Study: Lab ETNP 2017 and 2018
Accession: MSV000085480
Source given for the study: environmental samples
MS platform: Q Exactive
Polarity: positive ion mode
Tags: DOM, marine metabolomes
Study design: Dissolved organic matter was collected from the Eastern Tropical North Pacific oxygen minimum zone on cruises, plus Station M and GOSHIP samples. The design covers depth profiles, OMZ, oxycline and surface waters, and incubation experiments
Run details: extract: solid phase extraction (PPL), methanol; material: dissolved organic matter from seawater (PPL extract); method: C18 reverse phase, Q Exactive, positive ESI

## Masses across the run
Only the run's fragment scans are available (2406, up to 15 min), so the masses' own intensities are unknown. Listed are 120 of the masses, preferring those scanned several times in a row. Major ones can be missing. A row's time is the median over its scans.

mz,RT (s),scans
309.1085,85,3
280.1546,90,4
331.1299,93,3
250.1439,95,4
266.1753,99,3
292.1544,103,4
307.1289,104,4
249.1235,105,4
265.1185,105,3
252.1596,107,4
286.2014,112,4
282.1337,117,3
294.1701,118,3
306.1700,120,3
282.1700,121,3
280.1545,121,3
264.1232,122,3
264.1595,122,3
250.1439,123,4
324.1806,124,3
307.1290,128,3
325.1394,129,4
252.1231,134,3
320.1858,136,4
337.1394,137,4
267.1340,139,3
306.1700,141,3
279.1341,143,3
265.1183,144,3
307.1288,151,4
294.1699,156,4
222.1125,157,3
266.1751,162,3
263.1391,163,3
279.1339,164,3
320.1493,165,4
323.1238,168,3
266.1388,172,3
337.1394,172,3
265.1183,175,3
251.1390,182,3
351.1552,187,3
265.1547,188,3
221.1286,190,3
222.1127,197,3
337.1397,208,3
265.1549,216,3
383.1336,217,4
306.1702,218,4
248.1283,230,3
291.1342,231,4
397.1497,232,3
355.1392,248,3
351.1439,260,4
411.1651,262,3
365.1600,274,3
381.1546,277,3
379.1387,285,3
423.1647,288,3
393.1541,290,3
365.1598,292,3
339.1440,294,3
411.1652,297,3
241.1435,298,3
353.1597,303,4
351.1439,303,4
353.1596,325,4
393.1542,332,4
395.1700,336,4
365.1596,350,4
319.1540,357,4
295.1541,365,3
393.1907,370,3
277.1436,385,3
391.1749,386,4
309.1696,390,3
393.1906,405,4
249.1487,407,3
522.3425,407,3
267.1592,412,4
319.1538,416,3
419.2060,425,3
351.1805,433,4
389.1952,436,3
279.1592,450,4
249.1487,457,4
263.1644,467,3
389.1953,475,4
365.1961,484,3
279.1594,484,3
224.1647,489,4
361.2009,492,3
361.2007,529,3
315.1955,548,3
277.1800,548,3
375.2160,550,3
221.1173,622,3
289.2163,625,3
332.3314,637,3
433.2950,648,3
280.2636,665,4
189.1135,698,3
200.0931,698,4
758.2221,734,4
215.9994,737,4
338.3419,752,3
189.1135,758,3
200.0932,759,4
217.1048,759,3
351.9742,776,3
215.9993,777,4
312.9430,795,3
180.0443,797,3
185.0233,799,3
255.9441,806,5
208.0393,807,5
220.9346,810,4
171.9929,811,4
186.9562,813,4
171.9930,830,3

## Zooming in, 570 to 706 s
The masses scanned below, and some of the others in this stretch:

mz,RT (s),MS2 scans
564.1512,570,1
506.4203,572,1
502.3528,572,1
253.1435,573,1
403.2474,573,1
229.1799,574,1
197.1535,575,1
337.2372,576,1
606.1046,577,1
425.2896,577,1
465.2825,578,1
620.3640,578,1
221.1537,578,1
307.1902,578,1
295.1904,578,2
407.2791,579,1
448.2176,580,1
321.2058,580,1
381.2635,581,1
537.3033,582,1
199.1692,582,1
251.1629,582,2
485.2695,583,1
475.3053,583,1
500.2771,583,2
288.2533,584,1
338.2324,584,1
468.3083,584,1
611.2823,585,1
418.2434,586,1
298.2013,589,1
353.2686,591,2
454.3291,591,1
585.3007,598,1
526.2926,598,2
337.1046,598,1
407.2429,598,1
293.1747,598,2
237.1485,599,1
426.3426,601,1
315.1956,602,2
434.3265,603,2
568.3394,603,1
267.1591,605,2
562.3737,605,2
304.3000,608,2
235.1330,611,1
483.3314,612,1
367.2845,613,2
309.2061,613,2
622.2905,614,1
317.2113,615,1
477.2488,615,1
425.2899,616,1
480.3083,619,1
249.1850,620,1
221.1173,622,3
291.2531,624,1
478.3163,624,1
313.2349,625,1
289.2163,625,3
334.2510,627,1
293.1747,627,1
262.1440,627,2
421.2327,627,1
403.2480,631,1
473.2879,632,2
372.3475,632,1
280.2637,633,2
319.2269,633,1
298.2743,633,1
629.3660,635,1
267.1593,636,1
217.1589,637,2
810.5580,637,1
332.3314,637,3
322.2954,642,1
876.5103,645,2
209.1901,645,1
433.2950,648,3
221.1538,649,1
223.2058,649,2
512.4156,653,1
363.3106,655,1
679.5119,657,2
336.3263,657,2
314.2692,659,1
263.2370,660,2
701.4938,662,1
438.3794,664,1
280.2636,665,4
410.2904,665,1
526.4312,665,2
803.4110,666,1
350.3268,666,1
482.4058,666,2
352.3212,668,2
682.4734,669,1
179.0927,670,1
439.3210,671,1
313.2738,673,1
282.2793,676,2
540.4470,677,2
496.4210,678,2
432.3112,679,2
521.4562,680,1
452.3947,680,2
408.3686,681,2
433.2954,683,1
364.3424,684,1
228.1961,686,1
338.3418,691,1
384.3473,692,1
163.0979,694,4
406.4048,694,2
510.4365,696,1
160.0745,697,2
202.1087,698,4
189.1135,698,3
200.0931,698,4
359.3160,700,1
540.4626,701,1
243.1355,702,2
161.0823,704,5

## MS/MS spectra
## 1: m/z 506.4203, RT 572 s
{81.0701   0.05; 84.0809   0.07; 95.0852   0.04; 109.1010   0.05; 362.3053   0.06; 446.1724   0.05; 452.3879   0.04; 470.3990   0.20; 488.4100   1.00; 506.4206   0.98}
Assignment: Composition C31H56NO4+; not identified further.
Peak assignments:
  81.0701: C6H9+
  84.0809: C5H10N+
  109.1010: C8H13+
  362.3053: C23H40NO2+
  470.3990: C31H52NO2+ loss of 2 H2O
  488.4100: C31H54NO3+ loss of H2O
  506.4206: C31H56NO4+ precursor

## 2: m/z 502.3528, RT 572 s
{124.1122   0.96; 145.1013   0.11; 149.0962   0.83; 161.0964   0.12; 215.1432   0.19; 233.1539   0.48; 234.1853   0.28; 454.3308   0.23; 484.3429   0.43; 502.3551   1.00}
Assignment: Composition C30H48NO5+; not identified further.
Peak assignments:
  124.1122: C8H14N+
  149.0962: C10H13O+
  161.0964: C11H13O+
  215.1432: C15H19O+
  233.1539: C15H21O2+
  234.1853: C15H24NO+
  454.3308: C29H44NO3+ loss of CH4O2
  484.3429: C30H46NO4+ loss of H2O
  502.3551: C30H48NO5+ precursor

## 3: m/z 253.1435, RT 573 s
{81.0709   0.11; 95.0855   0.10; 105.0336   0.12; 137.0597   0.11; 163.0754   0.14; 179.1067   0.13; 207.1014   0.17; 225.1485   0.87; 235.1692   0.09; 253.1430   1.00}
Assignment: Composition C14H21O4+; not identified further.
Peak assignments:
  81.0709: C6H9+
  95.0855: C7H11+
  105.0336: C7H5O+
  137.0597: C8H9O2+
  163.0754: C10H11O2+ loss of C4H10O2
  179.1067: C11H15O2+ loss of C3H6O2
  207.1014: C12H15O3+ loss of C2H6O
  225.1485: C13H21O3+ loss of CO
  253.1430: C14H21O4+ precursor

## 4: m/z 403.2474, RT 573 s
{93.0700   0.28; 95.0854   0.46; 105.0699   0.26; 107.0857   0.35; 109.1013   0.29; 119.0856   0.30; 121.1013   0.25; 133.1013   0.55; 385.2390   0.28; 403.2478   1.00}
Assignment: Composition C24H35O5+; not identified further.
Peak assignments:
  93.0700: C7H9+
  95.0854: C7H11+
  105.0699: C8H9+
  107.0857: C8H11+
  109.1013: C8H13+
  119.0856: C9H11+
  403.2478: C24H35O5+ precursor

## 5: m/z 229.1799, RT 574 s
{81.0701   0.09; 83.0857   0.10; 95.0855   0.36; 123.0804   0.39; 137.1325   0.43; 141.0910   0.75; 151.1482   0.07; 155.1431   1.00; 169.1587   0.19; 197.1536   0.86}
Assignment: Ion C13H25O3+, likely [M+H]+ of C13H24O3; structure open.
Peak assignments:
  81.0701: C6H9+
  83.0857: C6H11+
  95.0855: C7H11+
  123.0804: C8H11O+
  137.1325: C10H17+ loss of C3H8O3
  141.0910: C8H13O2+ loss of C5H12O
  151.1482: C11H19+ loss of C2H6O3
  155.1431: C10H19O+ loss of C3H6O2
  169.1587: C11H21O+ loss of C2H4O2
  197.1536: C12H21O2+ loss of CH4O

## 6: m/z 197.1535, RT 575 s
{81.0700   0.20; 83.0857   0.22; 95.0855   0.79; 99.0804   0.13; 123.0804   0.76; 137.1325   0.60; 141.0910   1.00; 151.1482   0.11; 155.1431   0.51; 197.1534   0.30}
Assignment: Composition C12H21O2+; not identified further.
Peak assignments:
  81.0700: C6H9+
  83.0857: C6H11+
  95.0855: C7H11+
  99.0804: C6H11O+ loss of C6H10O
  123.0804: C8H11O+ loss of C4H10O
  137.1325: C10H17+ loss of C2H4O2
  141.0910: C8H13O2+ loss of C4H8
  151.1482: C11H19+ loss of CH2O2
  155.1431: C10H19O+ loss of C2H2O
  197.1534: C12H21O2+ precursor

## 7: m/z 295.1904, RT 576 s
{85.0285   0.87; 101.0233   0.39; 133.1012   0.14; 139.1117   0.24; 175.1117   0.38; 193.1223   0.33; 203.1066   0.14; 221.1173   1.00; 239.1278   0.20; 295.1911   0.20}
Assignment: Ion C17H27O4+, likely [M+H]+ of C17H26O4; structure open.
Peak assignments:
  85.0285: C4H5O2+
  101.0233: C4H5O3+
  139.1117: C9H15O+
  175.1117: C12H15O+
  193.1223: C12H17O2+
  221.1173: C13H17O3+ loss of C4H10O
  239.1278: C13H19O4+ loss of C4H8
  295.1911: C17H27O4+ precursor

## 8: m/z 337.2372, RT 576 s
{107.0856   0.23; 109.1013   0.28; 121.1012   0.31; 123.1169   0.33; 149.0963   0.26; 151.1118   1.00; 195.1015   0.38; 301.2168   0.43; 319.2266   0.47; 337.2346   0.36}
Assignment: Composition C20H33O4+; not identified further.
Peak assignments:
  107.0856: C8H11+
  109.1013: C8H13+
  123.1169: C9H15+
  149.0963: C10H13O+
  151.1118: C10H15O+
  195.1015: C11H15O3+
  301.2168: C20H29O2+ loss of 2 H2O
  319.2266: C20H31O3+ loss of H2O
  337.2346: C20H33O4+ precursor

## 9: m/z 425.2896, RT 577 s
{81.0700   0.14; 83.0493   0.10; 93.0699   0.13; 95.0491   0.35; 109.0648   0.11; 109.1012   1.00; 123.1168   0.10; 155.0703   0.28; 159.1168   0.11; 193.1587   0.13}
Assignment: Composition C24H41O6+; not identified further.
Peak assignments:
  81.0700: C6H9+
  83.0493: C5H7O+
  93.0699: C7H9+
  95.0491: C6H7O+
  109.0648: C7H9O+
  109.1012: C8H13+
  123.1168: C9H15+
  155.0703: C8H11O3+
  159.1168: C12H15+
  193.1587: C13H21O+

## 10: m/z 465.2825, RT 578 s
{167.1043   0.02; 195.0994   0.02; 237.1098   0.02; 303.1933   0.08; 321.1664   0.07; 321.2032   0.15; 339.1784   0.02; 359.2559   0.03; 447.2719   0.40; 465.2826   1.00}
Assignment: Ion C24H42NaO7+, likely [M+Na]+ of C24H42O7; structure open.
Peak assignments:
  167.1043: C8H16NaO2+
  195.0994: C9H16NaO3+
  237.1098: C11H18NaO4+
  303.1933: C17H28NaO3+
  321.2032: C17H30NaO4+
  339.1784: C16H28NaO6+
  359.2559: C21H36NaO3+
  447.2719: C24H40NaO6+ loss of H2O
  465.2826: C24H42NaO7+ precursor

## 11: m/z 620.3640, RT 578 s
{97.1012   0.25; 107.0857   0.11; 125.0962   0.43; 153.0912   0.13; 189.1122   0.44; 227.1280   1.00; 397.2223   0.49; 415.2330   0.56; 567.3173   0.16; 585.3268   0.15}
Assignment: Tentative composition C30H54NO12+.
Peak assignments:
  97.1012: C7H13+
  107.0857: C8H11+
  125.0962: C8H13O+
  153.0912: C9H13O2+
  189.1122: C9H17O4+
  227.1280: C12H19O4+
  397.2223: C21H33O7+
  415.2330: C21H35O8+
  567.3173: C30H47O10+ loss of 2 H2O + NH3
  585.3268: C30H49O11+ loss of H2O + NH3

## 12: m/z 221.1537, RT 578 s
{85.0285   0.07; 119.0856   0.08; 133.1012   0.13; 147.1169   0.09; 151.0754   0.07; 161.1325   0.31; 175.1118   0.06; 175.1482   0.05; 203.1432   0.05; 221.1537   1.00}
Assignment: Composition C14H21O2+; not identified further.
Peak assignments:
  85.0285: C4H5O2+
  119.0856: C9H11+
  147.1169: C11H15+ loss of C3H6O2
  151.0754: C9H11O2+ loss of C5H10
  161.1325: C12H17+ loss of C2H4O2
  175.1118: C12H15O+ loss of C2H6O
  175.1482: C13H19+ loss of CH2O2
  203.1432: C14H19O+ loss of H2O
  221.1537: C14H21O2+ precursor

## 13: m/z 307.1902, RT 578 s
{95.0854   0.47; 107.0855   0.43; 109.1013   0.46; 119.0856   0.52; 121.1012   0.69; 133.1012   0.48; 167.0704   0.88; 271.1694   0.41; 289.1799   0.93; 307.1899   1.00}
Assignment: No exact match. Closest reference: artemisinin, CC1CCC2C(C)C(=O)OC3OC4(C)CCC1C32OO4 ([M+H-H2O]+ 265.1434), shifted by +42.0470 (+C3H6). 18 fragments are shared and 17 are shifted. That gives C18H27O4+. The formula is firmer than the structure.
Peak assignments:
  95.0854: C7H11+
  107.0855: C8H11+
  109.1013: C8H13+
  119.0856: C9H11+
  271.1694: C18H23O2+ loss of 2 H2O
  289.1799: C18H25O3+ loss of H2O
  307.1899: C18H27O4+ precursor

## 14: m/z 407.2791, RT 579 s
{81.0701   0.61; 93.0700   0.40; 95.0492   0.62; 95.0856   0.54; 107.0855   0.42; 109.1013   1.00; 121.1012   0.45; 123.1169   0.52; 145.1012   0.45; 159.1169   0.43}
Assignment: Composition C24H39O5+; not identified further.
Peak assignments:
  81.0701: C6H9+
  93.0700: C7H9+
  95.0492: C6H7O+
  95.0856: C7H11+
  107.0855: C8H11+
  109.1013: C8H13+
  123.1169: C9H15+
  159.1169: C12H15+

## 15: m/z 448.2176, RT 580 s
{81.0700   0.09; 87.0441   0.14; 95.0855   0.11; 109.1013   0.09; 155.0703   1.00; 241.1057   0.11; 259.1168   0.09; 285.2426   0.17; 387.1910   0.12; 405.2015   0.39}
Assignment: Ion C20H34NO10+, likely [M+NH4]+ of C20H30O10; structure open.
Peak assignments:
  81.0700: C6H9+
  87.0441: C4H7O2+
  95.0855: C7H11+
  109.1013: C8H13+
  155.0703: C8H11O3+
  285.2426: C17H33O3+
Structure candidates for C20H30O10 [M+NH4]+, most likely first:
  CC1CC(=O)OC(C)CC(=O)OC(C)CC(=O)OC(C)CC(=O)OC(C)CC(=O)O1: 44%
  something else: 56%

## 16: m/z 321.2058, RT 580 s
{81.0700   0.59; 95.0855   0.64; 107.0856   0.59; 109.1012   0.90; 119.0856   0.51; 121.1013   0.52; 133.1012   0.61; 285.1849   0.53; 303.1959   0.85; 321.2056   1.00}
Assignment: Composition C19H29O4+; not identified further.
Peak assignments:
  81.0700: C6H9+
  95.0855: C7H11+
  107.0856: C8H11+
  109.1012: C8H13+
  119.0856: C9H11+
  285.1849: C19H25O2+ loss of 2 H2O
  303.1959: C19H27O3+ loss of H2O
  321.2056: C19H29O4+ precursor

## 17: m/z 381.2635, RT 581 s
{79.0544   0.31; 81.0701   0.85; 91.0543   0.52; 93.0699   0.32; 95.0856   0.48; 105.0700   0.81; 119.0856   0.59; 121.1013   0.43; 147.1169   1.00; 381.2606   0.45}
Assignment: Ion C22H37O5+, likely [M+H]+ of C22H36O5; structure open.
Peak assignments:
  79.0544: C6H7+
  81.0701: C6H9+
  91.0543: C7H7+
  93.0699: C7H9+
  95.0856: C7H11+
  105.0700: C8H9+
  119.0856: C9H11+
  147.1169: C11H15+
  381.2606: C22H37O5+ precursor

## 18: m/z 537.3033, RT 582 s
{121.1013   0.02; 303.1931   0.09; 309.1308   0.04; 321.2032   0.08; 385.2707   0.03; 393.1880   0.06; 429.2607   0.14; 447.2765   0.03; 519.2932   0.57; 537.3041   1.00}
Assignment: Ion C27H46NaO9+, likely [M+Na]+ of C27H46O9; structure open.
Peak assignments:
  303.1931: C17H28NaO3+
  309.1308: C14H22NaO6+
  321.2032: C17H30NaO4+
  385.2707: C23H38NaO3+
  393.1880: C19H30NaO7+
  429.2607: C24H38NaO5+
  519.2932: C27H44NaO8+ loss of H2O
  537.3041: C27H46NaO9+ precursor

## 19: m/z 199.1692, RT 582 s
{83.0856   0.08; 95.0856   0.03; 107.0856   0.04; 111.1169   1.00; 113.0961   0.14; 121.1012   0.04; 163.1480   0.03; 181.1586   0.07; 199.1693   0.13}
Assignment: Composition C12H23O2+; not identified further.
Peak assignments:
  83.0856: C6H11+
  111.1169: C8H15+ loss of C4H8O2
  113.0961: C7H13O+ loss of C5H10O
  181.1586: C12H21O+ loss of H2O
  199.1693: C12H23O2+ precursor

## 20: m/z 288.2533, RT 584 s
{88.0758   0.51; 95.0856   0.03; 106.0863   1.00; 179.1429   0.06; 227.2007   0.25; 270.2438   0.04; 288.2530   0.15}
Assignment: C16H33NO3, seen as [M+H]+. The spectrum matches Lauryl diethanolamide, CCCCCCCCCCCC(=O)N(CCO)CCO (MSI level 2). Chain isomers are possible.
Peak assignments:
  88.0758: C4H10NO+
  95.0856: C7H11+
  106.0863: C4H12NO2+
  227.2007: C14H27O2+ loss of C2H7NO
  270.2438: C16H32NO2+ loss of H2O
  288.2530: C16H34NO3+ precursor

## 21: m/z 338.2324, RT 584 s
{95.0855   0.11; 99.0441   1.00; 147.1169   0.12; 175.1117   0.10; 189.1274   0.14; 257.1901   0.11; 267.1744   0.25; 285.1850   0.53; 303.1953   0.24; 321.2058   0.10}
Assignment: Ion C19H32NO4+, likely [M+NH4]+ of C19H28O4; structure open.
Peak assignments:
  95.0855: C7H11+
  99.0441: C5H7O2+
  147.1169: C11H15+
  175.1117: C12H15O+
  189.1274: C13H17O+
  257.1901: C18H25O+
  267.1744: C19H23O+
  285.1850: C19H25O2+ loss of 2 H2O + NH3
  303.1953: C19H27O3+ loss of H2O + NH3
  321.2058: C19H29O4+ loss of NH3

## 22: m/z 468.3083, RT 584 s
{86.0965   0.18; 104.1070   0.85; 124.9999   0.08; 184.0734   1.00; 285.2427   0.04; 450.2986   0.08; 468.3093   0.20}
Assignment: [M+H]+ of LPC 14:0, C22H46NO7P (rule-based lipid annotation).
Peak assignments:
  86.0965: C5H12N+
  104.1070: C5H14NO+
  124.9999: C2H6O4P+
  184.0734: C5H15NO4P+
  450.2986: C22H45NO6P+ loss of H2O
  468.3093: C22H47NO7P+ precursor

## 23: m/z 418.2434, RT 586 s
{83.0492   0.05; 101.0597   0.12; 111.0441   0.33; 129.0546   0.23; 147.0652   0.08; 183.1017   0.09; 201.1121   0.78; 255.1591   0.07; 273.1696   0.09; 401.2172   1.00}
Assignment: Composition C20H36NO8+; not identified further.
Peak assignments:
  83.0492: C5H7O+
  101.0597: C5H9O2+
  111.0441: C6H7O2+
  129.0546: C6H9O3+
  147.0652: C6H11O4+
  183.1017: C10H15O3+
  201.1121: C10H17O4+
  255.1591: C14H23O4+
  273.1696: C14H25O5+
  401.2172: C20H33O8+ loss of NH3

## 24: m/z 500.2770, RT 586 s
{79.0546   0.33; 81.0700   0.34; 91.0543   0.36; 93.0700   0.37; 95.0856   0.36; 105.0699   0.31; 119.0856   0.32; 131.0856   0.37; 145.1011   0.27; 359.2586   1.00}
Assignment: Lipid: LPE 20:5 (C25H42NO7P, [M+H]+). The chain is known only by its carbons and double bonds.
Peak assignments:
  79.0546: C6H7+
  81.0700: C6H9+
  91.0543: C7H7+
  93.0700: C7H9+
  95.0856: C7H11+
  105.0699: C8H9+
  119.0856: C9H11+
  131.0856: C10H11+
  359.2586: C23H35O3+

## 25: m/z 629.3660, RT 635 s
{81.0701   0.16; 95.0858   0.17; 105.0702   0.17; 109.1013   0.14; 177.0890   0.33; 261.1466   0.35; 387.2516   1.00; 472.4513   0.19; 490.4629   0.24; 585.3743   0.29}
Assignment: Formula candidates: C34H54NaO9+ 0.19. Fragments with one fitting formula: 109.1013 C8H13+, 105.0702 C8H9+, 95.0858 C7H11+, 81.0701 C6H9+.

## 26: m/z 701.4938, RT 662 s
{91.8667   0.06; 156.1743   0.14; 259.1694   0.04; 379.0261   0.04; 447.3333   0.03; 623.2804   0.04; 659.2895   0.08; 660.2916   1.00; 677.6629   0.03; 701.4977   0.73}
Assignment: Composition C36H66N6NaO6+; not identified further. This ion alone may not settle the call. Some main peaks are unassigned, so the spectrum may be mixed.

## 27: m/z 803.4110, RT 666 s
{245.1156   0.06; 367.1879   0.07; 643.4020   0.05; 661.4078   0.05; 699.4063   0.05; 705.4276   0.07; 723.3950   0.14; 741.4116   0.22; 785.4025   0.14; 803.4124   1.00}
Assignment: Mass differences fit H2O to 785.4025.

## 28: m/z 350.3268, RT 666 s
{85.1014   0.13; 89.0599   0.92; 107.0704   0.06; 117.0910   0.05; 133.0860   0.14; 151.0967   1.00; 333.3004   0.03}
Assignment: Ion C19H44NO4+, likely [M+NH4]+ of C19H40O4; structure open.
Peak assignments:
  85.1014: C6H13+
  107.0704: C4H11O3+
  117.0910: C6H13O2+
  151.0967: C6H15O4+
Structure candidates for C19H40O4 [M+NH4]+, most likely first:
  2-[2-(2-tridecoxyethoxy)ethoxy]ethanol, CCCCCCCCCCCCCOCCOCCOCCO: 50%
  2-[2-(2-tridecan-2-yloxyethoxy)ethoxy]ethanol, CCCCCCCCCCCC(C)OCCOCCOCCO: 9%
  something else: 41%

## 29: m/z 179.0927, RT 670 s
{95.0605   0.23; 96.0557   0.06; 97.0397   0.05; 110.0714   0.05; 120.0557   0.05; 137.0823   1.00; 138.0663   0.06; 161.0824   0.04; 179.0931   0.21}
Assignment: Composition C8H11N4O+; not identified further.
Peak assignments:
  95.0605: C5H7N2+ loss of C3H4N2O
  96.0557: C4H6N3+ loss of C4H5NO
  97.0397: C4H5N2O+ loss of C4H6N2
  110.0714: C5H8N3+ loss of C3H3NO
  120.0557: C6H6N3+ loss of C2H5NO
  137.0823: C6H9N4+ loss of C2H2O
  138.0663: C6H8N3O+ loss of C2H3N
  179.0931: C8H11N4O+ precursor

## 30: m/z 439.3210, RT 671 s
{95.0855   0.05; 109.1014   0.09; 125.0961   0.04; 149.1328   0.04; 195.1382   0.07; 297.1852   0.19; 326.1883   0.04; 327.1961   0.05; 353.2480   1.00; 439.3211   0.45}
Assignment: Composition C29H43O3+; not identified further.
Peak assignments:
  95.0855: C7H11+
  109.1014: C8H13+
  125.0961: C8H13O+
  149.1328: C11H17+
  195.1382: C12H19O2+
  297.1852: C20H25O2+
  327.1961: C21H27O3+
  353.2480: C24H33O2+ loss of C5H10O
  439.3211: C29H43O3+ precursor

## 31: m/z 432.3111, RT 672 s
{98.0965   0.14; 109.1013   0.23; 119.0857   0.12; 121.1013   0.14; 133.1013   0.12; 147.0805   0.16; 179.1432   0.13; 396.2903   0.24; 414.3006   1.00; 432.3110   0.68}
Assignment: Composition C26H42NO4+; not identified further.
Peak assignments:
  98.0965: C6H12N+
  109.1013: C8H13+
  119.0857: C9H11+
  147.0805: C10H11O+
  179.1432: C12H19O+
  396.2903: C26H38NO2+ loss of 2 H2O
  414.3006: C26H40NO3+ loss of H2O
  432.3110: C26H42NO4+ precursor

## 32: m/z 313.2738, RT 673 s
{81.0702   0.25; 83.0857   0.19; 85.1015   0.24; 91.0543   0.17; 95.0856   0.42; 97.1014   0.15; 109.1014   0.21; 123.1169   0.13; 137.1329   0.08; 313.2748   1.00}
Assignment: Composition C19H37O3+; not identified further.
Peak assignments:
  81.0702: C6H9+
  83.0857: C6H11+
  85.1015: C6H13+
  91.0543: C7H7+
  95.0856: C7H11+
  97.1014: C7H13+
  109.1014: C8H13+
  123.1169: C9H15+
  137.1329: C10H17+
  313.2748: C19H37O3+ precursor

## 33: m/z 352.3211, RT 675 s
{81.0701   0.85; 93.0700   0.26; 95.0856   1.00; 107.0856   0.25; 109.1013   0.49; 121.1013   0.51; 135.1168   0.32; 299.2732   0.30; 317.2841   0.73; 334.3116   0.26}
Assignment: Composition C22H42NO2+; not identified further.
Peak assignments:
  81.0701: C6H9+
  93.0700: C7H9+
  95.0856: C7H11+
  107.0856: C8H11+
  109.1013: C8H13+
  135.1168: C10H15+
  299.2732: C22H35+ loss of 2 H2O + NH3
  317.2841: C22H37O+ loss of H2O + NH3
  334.3116: C22H40NO+ loss of H2O

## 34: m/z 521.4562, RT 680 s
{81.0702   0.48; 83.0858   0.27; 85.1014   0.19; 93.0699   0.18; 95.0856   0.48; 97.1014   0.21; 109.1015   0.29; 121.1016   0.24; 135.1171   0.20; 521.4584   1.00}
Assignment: Composition C33H61O4+; not identified further. Likely class: Glycerolipids.
Peak assignments:
  81.0702: C6H9+
  83.0858: C6H11+
  85.1014: C6H13+
  93.0699: C7H9+
  95.0856: C7H11+
  97.1014: C7H13+
  109.1015: C8H13+
  135.1171: C10H15+
  521.4584: C33H61O4+ precursor

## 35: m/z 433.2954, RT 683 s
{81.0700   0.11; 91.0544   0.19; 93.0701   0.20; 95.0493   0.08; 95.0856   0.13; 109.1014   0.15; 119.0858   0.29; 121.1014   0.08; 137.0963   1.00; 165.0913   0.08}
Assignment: Tentative composition C26H41O5+.
Peak assignments:
  81.0700: C6H9+
  91.0544: C7H7+
  93.0701: C7H9+
  95.0493: C6H7O+
  95.0856: C7H11+
  109.1014: C8H13+
  119.0858: C9H11+
  137.0963: C9H13O+
  165.0913: C10H13O2+

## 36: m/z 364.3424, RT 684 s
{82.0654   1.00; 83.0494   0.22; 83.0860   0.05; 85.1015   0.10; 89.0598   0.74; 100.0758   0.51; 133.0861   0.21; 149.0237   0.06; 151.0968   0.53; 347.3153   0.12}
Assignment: Composition C20H46NO4+; not identified further.
Peak assignments:
  83.0494: C5H7O+
  83.0860: C6H11+
  85.1015: C6H13+
  151.0968: C6H15O4+
  347.3153: C20H43O4+ loss of NH3

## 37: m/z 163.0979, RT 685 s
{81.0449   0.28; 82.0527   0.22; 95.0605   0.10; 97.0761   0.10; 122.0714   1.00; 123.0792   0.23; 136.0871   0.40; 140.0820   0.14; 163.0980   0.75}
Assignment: Composition C8H11N4+; not identified further.
Peak assignments:
  81.0449: C4H5N2+ loss of C4H6N2
  95.0605: C5H7N2+ loss of C3H4N2
  97.0761: C5H9N2+ loss of C3H2N2
  122.0714: C6H8N3+ loss of C2H3N
  123.0792: C6H9N3+•
  136.0871: C7H10N3+ loss of HCN
  163.0980: C8H11N4+ precursor

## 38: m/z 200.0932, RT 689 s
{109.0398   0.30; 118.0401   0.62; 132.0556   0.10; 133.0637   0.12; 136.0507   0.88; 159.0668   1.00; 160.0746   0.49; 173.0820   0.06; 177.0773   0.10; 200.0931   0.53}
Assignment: Composition C10H10N5+; not identified further.
Peak assignments:
  118.0401: C6H4N3+ loss of C4H6N2
  132.0556: C7H6N3+ loss of C3H4N2
  133.0637: C7H7N3+•
  159.0668: C8H7N4+ loss of C2H3N
  160.0746: C8H8N4+•
  173.0820: C9H9N4+ loss of HCN
  200.0931: C10H10N5+ precursor

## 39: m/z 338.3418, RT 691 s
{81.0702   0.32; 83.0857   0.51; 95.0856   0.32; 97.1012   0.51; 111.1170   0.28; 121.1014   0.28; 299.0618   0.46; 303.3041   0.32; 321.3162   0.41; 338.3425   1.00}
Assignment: Composition C22H44NO+; not identified further.
Peak assignments:
  81.0702: C6H9+
  83.0857: C6H11+
  95.0856: C7H11+
  97.1012: C7H13+
  111.1170: C8H15+
  303.3041: C22H39+ loss of H2O + NH3
  321.3162: C22H41O+ loss of NH3
  338.3425: C22H44NO+ precursor

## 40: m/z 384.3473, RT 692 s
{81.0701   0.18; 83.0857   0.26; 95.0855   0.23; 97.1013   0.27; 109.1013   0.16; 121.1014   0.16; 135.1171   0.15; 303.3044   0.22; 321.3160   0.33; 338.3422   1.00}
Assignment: Ion C23H46NO3+, likely [M+H]+ of C23H45NO3; structure open.
Peak assignments:
  81.0701: C6H9+
  83.0857: C6H11+
  95.0855: C7H11+
  97.1013: C7H13+
  109.1013: C8H13+
  135.1171: C10H15+
  303.3044: C22H39+
  321.3160: C22H41O+ loss of CH5NO2
  338.3422: C22H44NO+ loss of CH2O2
Structure candidates for C23H45NO3 [M+H]+, most likely first:
  23-amino-23-oxotricosanoic acid, NC(=O)CCCCCCCCCCCCCCCCCCCCCC(=O)O: 14%
  something else: 86%

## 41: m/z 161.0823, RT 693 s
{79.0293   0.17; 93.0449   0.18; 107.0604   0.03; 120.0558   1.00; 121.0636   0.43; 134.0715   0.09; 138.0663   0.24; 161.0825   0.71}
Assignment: Composition C8H9N4+; not identified further.
Peak assignments:
  79.0293: C4H3N2+ loss of C4H6N2
  93.0449: C5H5N2+ loss of C3H4N2
  120.0558: C6H6N3+ loss of C2H3N
  121.0636: C6H7N3+•
  134.0715: C7H8N3+ loss of HCN
  161.0825: C8H9N4+ precursor

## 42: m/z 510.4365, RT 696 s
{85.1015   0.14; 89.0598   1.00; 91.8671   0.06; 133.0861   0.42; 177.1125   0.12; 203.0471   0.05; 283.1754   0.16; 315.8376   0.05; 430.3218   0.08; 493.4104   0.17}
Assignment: Ion C27H60NO7+, likely [M+NH4]+ of C27H56O7; structure open.
Peak assignments:
  85.1015: C6H13+
  283.1754: C12H27O7+
  493.4104: C27H57O7+ loss of NH3
Structure candidates for C27H56O7 [M+NH4]+, most likely first:
  CCCCCCCCCCCCCCCOCCOCCOCCOCCOCCOCCO: 50%
  something else: 50%

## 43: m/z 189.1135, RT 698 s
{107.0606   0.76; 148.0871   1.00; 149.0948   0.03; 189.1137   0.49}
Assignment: Composition C10H13N4+; not identified further.
Peak assignments:
  107.0606: C6H7N2+ loss of C4H6N2
  148.0871: C8H10N3+ loss of C2H3N
  189.1137: C10H13N4+ precursor

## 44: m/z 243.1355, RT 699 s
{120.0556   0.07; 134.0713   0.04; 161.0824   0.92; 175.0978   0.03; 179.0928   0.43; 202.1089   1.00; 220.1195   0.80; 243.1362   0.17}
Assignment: Composition C12H15N6+; not identified further. This ion alone may not settle the call.
Peak assignments:
  120.0556: C6H6N3+
  161.0824: C8H9N4+ loss of C4H6N2
  202.1089: C10H12N5+ loss of C2H3N
  243.1362: C12H15N6+ precursor

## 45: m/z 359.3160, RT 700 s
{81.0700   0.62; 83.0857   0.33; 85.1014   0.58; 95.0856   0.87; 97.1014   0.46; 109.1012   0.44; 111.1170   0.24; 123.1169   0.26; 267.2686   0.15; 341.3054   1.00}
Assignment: [M+H]+ of C21H42O4. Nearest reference: MG 18:0; the fit is partial.
Peak assignments:
  81.0700: C6H9+
  83.0857: C6H11+
  85.1014: C6H13+
  95.0856: C7H11+
  97.1014: C7H13+
  109.1012: C8H13+
  111.1170: C8H15+
  123.1169: C9H15+
  267.2686: C18H35O+ loss of C3H8O3
  341.3054: C21H41O3+ loss of H2O

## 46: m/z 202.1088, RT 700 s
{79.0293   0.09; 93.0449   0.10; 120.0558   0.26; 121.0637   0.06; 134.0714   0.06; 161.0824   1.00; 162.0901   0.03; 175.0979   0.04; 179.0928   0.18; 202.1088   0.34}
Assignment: Composition C10H12N5+; not identified further.
Peak assignments:
  79.0293: C4H3N2+
  93.0449: C5H5N2+
  120.0558: C6H6N3+ loss of C4H6N2
  134.0714: C7H8N3+ loss of C3H4N2
  161.0824: C8H9N4+ loss of C2H3N
  175.0979: C9H11N4+ loss of HCN
  202.1088: C10H12N5+ precursor

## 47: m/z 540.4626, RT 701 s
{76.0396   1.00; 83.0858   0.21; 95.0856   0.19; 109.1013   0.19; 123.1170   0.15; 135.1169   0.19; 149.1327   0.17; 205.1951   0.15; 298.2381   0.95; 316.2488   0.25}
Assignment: Composition C32H62NO5+; not identified further.
Peak assignments:
  76.0396: C2H6NO2+
  83.0858: C6H11+
  95.0856: C7H11+
  109.1013: C8H13+
  123.1170: C9H15+
  135.1169: C10H15+
  149.1327: C11H17+
  205.1951: C15H25+
  298.2381: C17H32NO3+
  316.2488: C17H34NO4+

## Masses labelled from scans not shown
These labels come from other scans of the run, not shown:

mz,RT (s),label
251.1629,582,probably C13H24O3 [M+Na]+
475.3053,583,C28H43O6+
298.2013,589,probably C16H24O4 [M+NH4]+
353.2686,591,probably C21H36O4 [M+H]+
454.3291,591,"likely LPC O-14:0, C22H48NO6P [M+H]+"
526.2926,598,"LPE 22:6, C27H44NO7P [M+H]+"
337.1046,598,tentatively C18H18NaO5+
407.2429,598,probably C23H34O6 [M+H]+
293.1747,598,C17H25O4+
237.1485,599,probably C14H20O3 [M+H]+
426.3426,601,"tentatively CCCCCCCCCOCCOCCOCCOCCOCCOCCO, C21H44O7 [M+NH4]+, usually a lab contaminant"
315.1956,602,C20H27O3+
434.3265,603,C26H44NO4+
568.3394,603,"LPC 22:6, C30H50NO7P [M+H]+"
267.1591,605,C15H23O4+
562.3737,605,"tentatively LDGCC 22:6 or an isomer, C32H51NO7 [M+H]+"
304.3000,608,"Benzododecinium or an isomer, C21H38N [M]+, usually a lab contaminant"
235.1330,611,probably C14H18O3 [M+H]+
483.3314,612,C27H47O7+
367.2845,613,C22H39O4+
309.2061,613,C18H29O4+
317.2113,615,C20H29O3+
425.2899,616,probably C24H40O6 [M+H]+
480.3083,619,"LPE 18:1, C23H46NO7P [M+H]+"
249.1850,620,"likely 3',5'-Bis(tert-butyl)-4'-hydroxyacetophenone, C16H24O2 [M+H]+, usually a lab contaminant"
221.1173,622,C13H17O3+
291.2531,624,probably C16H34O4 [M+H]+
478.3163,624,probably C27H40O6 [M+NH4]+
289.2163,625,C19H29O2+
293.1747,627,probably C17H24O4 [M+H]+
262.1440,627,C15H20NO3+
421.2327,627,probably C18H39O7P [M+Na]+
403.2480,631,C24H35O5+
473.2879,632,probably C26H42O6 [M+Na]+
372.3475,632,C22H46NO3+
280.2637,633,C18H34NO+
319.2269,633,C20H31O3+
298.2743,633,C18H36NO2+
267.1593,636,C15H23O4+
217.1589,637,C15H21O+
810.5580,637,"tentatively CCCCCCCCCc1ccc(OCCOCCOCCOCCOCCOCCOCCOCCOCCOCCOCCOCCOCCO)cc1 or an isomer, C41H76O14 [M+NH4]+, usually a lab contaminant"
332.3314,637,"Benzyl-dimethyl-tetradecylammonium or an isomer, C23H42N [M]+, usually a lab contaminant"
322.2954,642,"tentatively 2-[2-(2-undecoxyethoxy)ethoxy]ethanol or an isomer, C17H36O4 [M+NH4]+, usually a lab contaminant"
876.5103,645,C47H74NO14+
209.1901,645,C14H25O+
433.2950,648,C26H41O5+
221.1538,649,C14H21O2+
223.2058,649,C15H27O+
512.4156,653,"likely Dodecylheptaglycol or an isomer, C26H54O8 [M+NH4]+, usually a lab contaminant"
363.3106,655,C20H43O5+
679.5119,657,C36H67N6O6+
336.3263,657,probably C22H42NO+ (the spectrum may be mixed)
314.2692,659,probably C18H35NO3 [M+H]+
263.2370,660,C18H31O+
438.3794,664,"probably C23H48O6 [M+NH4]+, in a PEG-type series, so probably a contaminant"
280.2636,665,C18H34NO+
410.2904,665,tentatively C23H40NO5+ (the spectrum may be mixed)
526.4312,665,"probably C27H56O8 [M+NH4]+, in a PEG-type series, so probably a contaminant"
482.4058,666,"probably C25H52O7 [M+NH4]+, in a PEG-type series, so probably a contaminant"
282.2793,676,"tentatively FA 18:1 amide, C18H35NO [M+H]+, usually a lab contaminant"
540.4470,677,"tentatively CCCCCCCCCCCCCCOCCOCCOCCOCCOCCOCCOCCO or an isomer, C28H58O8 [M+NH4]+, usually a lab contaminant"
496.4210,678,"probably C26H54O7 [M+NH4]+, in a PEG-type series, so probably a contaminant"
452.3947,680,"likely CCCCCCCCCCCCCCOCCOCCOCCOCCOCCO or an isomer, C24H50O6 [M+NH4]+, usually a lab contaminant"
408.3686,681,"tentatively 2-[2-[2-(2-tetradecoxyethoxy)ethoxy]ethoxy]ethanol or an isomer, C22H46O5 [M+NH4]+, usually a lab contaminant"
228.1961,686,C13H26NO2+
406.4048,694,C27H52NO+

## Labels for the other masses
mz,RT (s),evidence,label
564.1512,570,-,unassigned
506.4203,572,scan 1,C31H56NO4+
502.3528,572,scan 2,C30H48NO5+
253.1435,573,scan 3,C14H21O4+
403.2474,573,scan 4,C24H35O5+
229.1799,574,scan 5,probably C13H24O3 [M+H]+
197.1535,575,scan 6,C12H21O2+
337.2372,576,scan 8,C20H33O4+
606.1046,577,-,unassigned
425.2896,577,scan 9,C24H41O6+
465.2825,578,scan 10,probably C24H42O7 [M+Na]+
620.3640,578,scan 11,tentatively C30H54NO12+
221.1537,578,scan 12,C14H21O2+
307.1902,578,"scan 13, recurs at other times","C18H27O4+ (perhaps background, or a peak's tail)"
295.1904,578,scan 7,probably C17H26O4 [M+H]+
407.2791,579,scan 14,C24H39O5+
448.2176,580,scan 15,probably C20H30O10 [M+NH4]+
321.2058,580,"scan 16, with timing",probably [M+H]+ of the molecule that gives 338.2324 (C19H28O4)
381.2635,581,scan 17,probably C22H36O5 [M+H]+
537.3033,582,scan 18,probably C27H46O9 [M+Na]+
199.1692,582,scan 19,C12H23O2+
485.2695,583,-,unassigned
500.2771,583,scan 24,"LPE 20:5, C25H42NO7P [M+H]+"
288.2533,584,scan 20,"putatively Lauryl diethanolamide or an isomer, C16H33NO3 [M+H]+, usually a lab contaminant"
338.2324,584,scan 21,probably C19H28O4 [M+NH4]+
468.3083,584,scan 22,"LPC 14:0, C22H46NO7P [M+H]+"
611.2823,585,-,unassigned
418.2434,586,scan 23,C20H36NO8+
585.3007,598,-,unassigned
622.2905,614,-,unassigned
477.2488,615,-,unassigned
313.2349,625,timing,probably [M+Na]+ of the molecule that gives 291.2531 (C16H34O4)
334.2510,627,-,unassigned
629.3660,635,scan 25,unassigned
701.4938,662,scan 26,probably C36H66N6NaO6+ (the spectrum may be mixed)
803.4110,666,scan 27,unassigned
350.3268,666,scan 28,"probably C19H40O4 [M+NH4]+, in a PEG-type series, so probably a contaminant"
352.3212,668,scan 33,C22H42NO2+
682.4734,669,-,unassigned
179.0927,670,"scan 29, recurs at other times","C8H11N4O+ (perhaps background, or a peak's tail)"
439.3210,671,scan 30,C29H43O3+
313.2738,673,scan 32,C19H37O3+
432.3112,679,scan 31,C26H42NO4+
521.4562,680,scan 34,C33H61O4+
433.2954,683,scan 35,tentatively C26H41O5+
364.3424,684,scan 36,"C20H46NO4+, in a PEG-type series, so probably a contaminant"
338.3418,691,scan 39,C22H44NO+
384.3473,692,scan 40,probably C23H45NO3 [M+H]+
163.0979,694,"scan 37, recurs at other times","C8H11N4+ (perhaps background, or a peak's tail)"
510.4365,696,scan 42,probably C27H56O7 [M+NH4]+
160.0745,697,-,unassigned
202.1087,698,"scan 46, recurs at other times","C10H12N5+ (perhaps background, or a peak's tail)"
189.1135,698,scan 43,C10H13N4+
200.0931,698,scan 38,C10H10N5+
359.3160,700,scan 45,"tentatively MG 18:0 or an isomer, C21H42O4 [M+H]+"
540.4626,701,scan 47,C32H62NO5+
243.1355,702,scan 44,probably C12H15N6+
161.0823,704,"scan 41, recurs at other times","C8H9N4+ (perhaps background, or a peak's tail)"

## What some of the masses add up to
- At 584 s, 2 masses probably come from one molecule, C19H28O4: 338.2324 [M+NH4]+ and 321.2058 [M+H]+.
- At 624 s, 2 masses probably come from one molecule, C16H34O4: 291.2531 [M+H]+ and 313.2349 [M+Na]+.